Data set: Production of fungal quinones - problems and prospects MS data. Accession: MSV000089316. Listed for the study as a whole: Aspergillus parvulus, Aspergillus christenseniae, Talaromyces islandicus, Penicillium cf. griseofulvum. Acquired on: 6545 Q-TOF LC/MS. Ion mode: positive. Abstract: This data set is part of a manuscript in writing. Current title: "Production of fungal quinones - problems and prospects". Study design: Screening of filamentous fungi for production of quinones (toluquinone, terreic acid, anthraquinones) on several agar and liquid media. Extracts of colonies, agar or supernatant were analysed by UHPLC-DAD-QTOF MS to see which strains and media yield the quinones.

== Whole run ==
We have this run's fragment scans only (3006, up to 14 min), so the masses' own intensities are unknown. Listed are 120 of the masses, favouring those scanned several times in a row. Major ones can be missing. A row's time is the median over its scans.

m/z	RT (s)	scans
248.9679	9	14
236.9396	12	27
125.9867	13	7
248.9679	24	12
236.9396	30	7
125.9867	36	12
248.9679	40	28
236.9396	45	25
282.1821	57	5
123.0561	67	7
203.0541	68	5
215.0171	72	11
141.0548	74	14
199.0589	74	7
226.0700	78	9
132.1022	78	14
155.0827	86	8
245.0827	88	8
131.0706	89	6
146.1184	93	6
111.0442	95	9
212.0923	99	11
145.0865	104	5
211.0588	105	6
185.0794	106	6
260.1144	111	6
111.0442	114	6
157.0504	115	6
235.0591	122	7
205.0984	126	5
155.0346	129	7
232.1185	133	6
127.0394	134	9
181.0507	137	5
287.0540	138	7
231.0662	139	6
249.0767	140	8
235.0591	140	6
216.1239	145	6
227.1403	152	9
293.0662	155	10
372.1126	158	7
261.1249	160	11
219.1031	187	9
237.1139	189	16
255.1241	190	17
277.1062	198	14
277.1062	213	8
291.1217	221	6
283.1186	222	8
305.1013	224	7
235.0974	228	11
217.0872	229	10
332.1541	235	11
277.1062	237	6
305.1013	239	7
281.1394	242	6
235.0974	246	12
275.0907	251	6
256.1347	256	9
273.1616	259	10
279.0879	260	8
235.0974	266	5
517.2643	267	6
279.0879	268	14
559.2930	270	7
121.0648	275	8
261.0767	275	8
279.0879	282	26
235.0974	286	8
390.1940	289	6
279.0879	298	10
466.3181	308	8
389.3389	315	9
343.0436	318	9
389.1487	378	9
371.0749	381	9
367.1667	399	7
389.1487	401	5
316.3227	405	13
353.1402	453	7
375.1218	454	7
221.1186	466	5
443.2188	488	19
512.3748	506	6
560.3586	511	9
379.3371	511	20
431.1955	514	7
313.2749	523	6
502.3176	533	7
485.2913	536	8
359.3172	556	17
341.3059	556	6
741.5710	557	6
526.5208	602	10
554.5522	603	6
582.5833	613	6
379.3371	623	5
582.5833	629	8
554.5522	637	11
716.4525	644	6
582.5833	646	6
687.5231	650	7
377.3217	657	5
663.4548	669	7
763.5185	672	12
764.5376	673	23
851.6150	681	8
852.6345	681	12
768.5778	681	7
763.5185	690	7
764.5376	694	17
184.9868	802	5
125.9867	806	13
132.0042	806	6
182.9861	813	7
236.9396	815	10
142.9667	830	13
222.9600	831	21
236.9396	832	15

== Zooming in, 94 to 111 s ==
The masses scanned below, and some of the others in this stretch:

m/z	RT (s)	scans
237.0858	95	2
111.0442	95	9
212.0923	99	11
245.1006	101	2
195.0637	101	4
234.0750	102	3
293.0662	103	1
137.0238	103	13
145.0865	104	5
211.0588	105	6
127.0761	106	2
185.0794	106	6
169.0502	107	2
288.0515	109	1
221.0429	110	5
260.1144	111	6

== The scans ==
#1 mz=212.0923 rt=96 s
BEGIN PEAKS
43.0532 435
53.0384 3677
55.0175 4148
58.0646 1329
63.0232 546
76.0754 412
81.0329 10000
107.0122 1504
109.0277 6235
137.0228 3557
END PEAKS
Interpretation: C10H14NO4+; most likely C10H13NO4 as [M+H]+. No structure assigned. Class: Benzene and substituted derivatives.
Chance of each structure for C10H13NO4 [M+H]+:
- 2,3-dihydroxy-N-(3-hydroxypropyl)benzamide, O=C(NCCCO)c1cccc(O)c1O (0.32)
- 2,5-dihydroxy-N-(2-hydroxypropyl)benzamide, CC(O)CNC(=O)c1cc(O)ccc1O (0.04)
- 2,5-dihydroxy-N-(3-hydroxypropyl)benzamide, O=C(NCCCO)c1cc(O)ccc1O (in silico) (0.04)
- not listed (0.60)

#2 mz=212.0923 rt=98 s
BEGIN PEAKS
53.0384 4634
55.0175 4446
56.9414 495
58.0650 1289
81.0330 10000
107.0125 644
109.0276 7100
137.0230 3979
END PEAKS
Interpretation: C10H14NO4+; most likely C10H13NO4 as [M+H]+. No structure assigned.
Chance of each structure for C10H13NO4 [M+H]+:
- 2,3-dihydroxy-N-(3-hydroxypropyl)benzamide, O=C(NCCCO)c1cccc(O)c1O (0.32)
- 2,5-dihydroxy-N-(2-hydroxypropyl)benzamide, CC(O)CNC(=O)c1cc(O)ccc1O (0.04)
- 2,5-dihydroxy-N-(3-hydroxypropyl)benzamide, O=C(NCCCO)c1cc(O)ccc1O (in silico) (0.04)
- not listed (0.60)

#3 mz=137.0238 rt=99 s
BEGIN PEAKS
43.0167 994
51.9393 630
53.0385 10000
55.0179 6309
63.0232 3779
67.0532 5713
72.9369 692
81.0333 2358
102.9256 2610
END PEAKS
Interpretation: Ion formula C7H5O3+; adduct and structure open. Possibly formed in the source.

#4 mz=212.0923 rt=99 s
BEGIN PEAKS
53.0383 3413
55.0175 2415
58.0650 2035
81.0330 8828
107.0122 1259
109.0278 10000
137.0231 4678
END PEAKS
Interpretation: C10H14NO4+; most likely C10H13NO4 as [M+H]+. No structure assigned. Class: Benzene and substituted derivatives.
Chance of each structure for C10H13NO4 [M+H]+:
- 2,3-dihydroxy-N-(3-hydroxypropyl)benzamide, O=C(NCCCO)c1cccc(O)c1O (0.32)
- 2,5-dihydroxy-N-(2-hydroxypropyl)benzamide, CC(O)CNC(=O)c1cc(O)ccc1O (0.04)
- 2,5-dihydroxy-N-(3-hydroxypropyl)benzamide, O=C(NCCCO)c1cc(O)ccc1O (in silico) (0.04)
- not listed (0.60)

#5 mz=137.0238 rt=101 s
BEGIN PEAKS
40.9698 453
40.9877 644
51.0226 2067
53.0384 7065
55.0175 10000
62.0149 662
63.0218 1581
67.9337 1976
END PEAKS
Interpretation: Ion formula C7H5O3+; adduct and structure open.

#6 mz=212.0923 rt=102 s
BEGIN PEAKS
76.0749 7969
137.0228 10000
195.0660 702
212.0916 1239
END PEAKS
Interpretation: C10H14NO4+; most likely C10H13NO4 as [M+H]+. No structure assigned.
Chance of each structure for C10H13NO4 [M+H]+:
- 2,3-dihydroxy-N-(3-hydroxypropyl)benzamide, O=C(NCCCO)c1cccc(O)c1O (0.25)
- 2,5-dihydroxy-N-(3-hydroxypropyl)benzamide, O=C(NCCCO)c1cc(O)ccc1O (in silico) (0.03)
- not listed (0.72)

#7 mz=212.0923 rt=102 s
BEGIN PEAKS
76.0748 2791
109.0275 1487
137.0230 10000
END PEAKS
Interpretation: C10H14NO4+; most likely C10H13NO4 as [M+H]+. No structure assigned. Class: Benzene and substituted derivatives.
Chance of each structure for C10H13NO4 [M+H]+:
- 2,3-dihydroxy-N-(3-hydroxypropyl)benzamide, O=C(NCCCO)c1cccc(O)c1O (0.25)
- 2,5-dihydroxy-N-(3-hydroxypropyl)benzamide, O=C(NCCCO)c1cc(O)ccc1O (in silico) (0.03)
- not listed (0.72)

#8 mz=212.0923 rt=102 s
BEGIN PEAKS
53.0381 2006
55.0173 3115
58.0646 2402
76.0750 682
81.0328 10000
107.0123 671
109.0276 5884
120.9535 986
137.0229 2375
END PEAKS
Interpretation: C10H14NO4+; most likely C10H13NO4 as [M+H]+. No structure assigned.
Chance of each structure for C10H13NO4 [M+H]+:
- 2,3-dihydroxy-N-(3-hydroxypropyl)benzamide, O=C(NCCCO)c1cccc(O)c1O (0.32)
- 2,5-dihydroxy-N-(2-hydroxypropyl)benzamide, CC(O)CNC(=O)c1cc(O)ccc1O (0.04)
- 2,5-dihydroxy-N-(3-hydroxypropyl)benzamide, O=C(NCCCO)c1cc(O)ccc1O (in silico) (0.04)
- not listed (0.60)

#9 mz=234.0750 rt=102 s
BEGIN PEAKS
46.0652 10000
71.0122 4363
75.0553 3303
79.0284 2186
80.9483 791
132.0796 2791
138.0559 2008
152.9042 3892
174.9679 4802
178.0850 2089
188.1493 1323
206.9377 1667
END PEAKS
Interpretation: Elutes with scan 1, and together they fit one molecule, C10H13NO4, as [M+H]+ there and [M+Na]+ here. That would make the ion C10H13NNaO4+.

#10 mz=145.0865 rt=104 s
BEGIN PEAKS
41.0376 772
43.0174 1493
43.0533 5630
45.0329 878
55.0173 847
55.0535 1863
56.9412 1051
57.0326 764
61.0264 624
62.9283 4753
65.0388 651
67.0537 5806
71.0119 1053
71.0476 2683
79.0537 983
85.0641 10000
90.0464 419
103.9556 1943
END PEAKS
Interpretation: C7H13O3+; most likely C7H12O3 as [M+H]+. No structure assigned.

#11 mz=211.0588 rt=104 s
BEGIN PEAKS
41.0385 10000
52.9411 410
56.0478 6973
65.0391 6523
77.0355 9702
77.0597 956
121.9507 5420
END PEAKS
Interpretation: Ion formula probably C8H12NaO5+. This ion alone may not settle the call.

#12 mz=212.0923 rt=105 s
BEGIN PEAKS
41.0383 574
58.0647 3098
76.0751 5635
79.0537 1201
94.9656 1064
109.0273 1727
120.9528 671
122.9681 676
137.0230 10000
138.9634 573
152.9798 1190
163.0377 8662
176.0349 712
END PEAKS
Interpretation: C10H14NO4+; most likely C10H13NO4 as [M+H]+. No structure assigned.
Chance of each structure for C10H13NO4 [M+H]+:
- 2,3-dihydroxy-N-(3-hydroxypropyl)benzamide, O=C(NCCCO)c1cccc(O)c1O (0.24)
- 2,5-dihydroxy-N-(3-hydroxypropyl)benzamide, O=C(NCCCO)c1cc(O)ccc1O (in silico) (0.03)
- not listed (0.73)

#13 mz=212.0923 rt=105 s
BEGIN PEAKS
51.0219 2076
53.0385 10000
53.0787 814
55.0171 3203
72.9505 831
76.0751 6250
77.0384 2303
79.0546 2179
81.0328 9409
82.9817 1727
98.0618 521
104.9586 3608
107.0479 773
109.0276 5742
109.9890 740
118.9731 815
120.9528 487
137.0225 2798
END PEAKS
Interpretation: C10H14NO4+; most likely C10H13NO4 as [M+H]+. No structure assigned. Class: Benzene and substituted derivatives.
Chance of each structure for C10H13NO4 [M+H]+:
- 2,3-dihydroxy-N-(3-hydroxypropyl)benzamide, O=C(NCCCO)c1cccc(O)c1O (0.32)
- 2,5-dihydroxy-N-(2-hydroxypropyl)benzamide, CC(O)CNC(=O)c1cc(O)ccc1O (0.04)
- 2,5-dihydroxy-N-(3-hydroxypropyl)benzamide, O=C(NCCCO)c1cc(O)ccc1O (in silico) (0.04)
- not listed (0.60)

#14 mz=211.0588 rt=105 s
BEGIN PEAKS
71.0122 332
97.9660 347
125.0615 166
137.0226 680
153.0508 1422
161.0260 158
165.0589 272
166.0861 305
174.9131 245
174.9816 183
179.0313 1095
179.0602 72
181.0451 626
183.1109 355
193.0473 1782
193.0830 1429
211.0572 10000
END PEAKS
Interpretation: Neutral losses: H2O to 193.0473, CH4O to 179.0313. Ion formula probably C8H12NaO5+. This scan alone may not settle the call.

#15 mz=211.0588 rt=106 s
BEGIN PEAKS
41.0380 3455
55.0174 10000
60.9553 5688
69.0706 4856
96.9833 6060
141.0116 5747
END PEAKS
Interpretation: Ion formula probably C8H12NaO5+. This ion alone may not settle the call.

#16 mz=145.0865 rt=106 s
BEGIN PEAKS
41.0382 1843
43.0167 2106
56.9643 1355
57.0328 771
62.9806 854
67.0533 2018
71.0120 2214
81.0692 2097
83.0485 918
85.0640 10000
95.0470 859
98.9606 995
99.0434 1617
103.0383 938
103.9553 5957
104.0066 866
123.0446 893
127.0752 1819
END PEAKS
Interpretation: Neutral losses: H2O to 127.0752, C2H6O to 99.0434, C2H4O2 to 85.0640, CH2O2 + H2O to 81.0692. C7H13O3+; most likely C7H12O3 as [M+H]+. No structure assigned.

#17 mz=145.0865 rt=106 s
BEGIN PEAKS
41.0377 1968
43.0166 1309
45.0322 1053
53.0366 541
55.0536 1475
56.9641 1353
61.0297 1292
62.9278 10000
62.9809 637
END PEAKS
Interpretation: Ion formula C7H13O3+; adduct and structure open. This scan alone may not settle the call. Some main peaks are unassigned, so the spectrum may be mixed.

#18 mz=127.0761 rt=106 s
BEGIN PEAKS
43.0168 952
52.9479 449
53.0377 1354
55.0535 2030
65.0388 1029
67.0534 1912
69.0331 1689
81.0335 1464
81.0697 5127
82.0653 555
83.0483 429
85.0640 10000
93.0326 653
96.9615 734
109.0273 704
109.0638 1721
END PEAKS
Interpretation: Ion formula C7H11O2+; adduct and structure open.

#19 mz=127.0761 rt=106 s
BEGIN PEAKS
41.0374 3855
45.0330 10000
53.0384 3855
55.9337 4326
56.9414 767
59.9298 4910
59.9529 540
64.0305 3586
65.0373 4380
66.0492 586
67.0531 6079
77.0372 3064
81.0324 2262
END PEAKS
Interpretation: Neutral losses: C2H6O to 81.0324, C2H4O2 to 67.0531. C7H11O2+; most likely C7H10O2 as [M+H]+. No structure assigned.
Chance of each structure for C7H10O2 [M+H]+:
- Methyl sorbate, CC=CC=CC(=O)OC (0.32)
- methyl bicyclo[1.1.1]pentane-2-carboxylate, COC(=O)C1C2CC1C2 (0.09)
- 2-(methoxymethylidene)cyclopentan-1-one, COC=C1CCCC1=O (0.03)
- not listed (0.56)

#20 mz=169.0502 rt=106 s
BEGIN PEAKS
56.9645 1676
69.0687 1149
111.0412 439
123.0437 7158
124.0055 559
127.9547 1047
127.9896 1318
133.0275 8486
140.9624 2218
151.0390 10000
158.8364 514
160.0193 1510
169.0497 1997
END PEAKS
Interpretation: C8H9O4+; most likely C8H8O4 as [M+H]+. No structure assigned.

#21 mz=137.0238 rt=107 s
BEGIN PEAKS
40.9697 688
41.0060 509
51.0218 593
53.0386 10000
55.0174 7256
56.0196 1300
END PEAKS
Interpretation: Ion formula C7H5O3+; adduct and structure open. Possibly formed in the source.

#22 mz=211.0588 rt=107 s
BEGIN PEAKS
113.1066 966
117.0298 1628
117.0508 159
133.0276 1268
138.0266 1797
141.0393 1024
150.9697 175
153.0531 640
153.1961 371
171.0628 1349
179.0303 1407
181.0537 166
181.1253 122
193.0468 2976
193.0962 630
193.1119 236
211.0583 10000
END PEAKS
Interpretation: Neutral losses: H2O to 193.0468, CH4O to 179.0303. Ion formula probably C8H12NaO5+.

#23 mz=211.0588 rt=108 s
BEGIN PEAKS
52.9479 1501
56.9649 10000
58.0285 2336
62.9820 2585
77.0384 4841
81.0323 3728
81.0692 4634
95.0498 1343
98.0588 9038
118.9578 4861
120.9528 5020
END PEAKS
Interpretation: Ion formula probably C8H12NaO5+. This scan alone may not settle the call. Some main peaks are unassigned, so the spectrum may be mixed.

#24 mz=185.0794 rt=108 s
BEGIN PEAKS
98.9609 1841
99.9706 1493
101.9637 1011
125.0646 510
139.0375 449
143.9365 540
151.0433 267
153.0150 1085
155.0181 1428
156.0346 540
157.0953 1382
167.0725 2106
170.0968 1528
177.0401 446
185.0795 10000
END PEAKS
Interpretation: Neutral losses: C2H6O to 139.0375. No confident formula. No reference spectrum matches.

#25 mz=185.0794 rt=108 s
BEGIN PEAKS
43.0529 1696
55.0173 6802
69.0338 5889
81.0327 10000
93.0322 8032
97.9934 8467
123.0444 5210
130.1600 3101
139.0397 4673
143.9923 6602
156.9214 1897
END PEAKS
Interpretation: By mass alone: 123.0444 C7H7O2+, 69.0338 C4H5O+, 55.0173 C3H3O+. No confident formula. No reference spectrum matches.

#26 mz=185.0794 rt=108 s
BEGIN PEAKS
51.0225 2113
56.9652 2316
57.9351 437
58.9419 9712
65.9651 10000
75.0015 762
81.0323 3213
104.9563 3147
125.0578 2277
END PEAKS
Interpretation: Neutral losses: C2H4O2 to 125.0578. By mass alone: 51.0225 C4H3+. No confident formula. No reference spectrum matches.

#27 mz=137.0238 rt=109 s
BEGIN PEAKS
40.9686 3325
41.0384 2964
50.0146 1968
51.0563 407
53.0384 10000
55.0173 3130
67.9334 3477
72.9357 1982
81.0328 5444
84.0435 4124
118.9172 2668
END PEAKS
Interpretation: Ion formula C7H5O3+; adduct and structure open.
Chance of each structure for C7H4O3 [M+H]+:
- furo[3,2-b]pyran-2-one, O=c1cc2occcc-2o1 (0.11)
- 2-oxabicyclo[4.2.0]octa-1(6),3-diene-5,8-dione, O=C1Cc2c1occc2=O (0.04)
- 2,4-dioxabicyclo[3.2.2]nona-1(7),5,8-trien-3-one, O=C1Oc2ccc(cc2)O1 (0.03)
- not listed (0.82)

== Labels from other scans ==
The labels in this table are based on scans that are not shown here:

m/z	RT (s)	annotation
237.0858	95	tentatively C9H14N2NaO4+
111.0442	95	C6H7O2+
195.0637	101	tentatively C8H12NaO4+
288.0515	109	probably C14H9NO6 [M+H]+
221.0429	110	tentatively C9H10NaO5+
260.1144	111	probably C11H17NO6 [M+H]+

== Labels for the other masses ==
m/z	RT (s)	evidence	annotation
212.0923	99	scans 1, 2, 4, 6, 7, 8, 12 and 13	probably C10H13NO4 [M+H]+
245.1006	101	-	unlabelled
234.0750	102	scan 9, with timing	probably [M+Na]+ of the molecule that gives 212.0923 (C10H13NO4)
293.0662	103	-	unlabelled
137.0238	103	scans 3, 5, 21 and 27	C7H5O3+
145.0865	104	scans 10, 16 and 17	probably C7H12O3 [M+H]+
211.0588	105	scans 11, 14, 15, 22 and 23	tentatively C8H12NaO5+
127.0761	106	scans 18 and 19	probably C7H10O2 [M+H]+
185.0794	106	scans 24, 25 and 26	unlabelled
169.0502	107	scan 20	probably C8H8O4 [M+H]+

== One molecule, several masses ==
- At 99 s, 2 masses probably come from one molecule, C10H13NO4: 212.0923 [M+H]+ and 234.0750 [M+Na]+.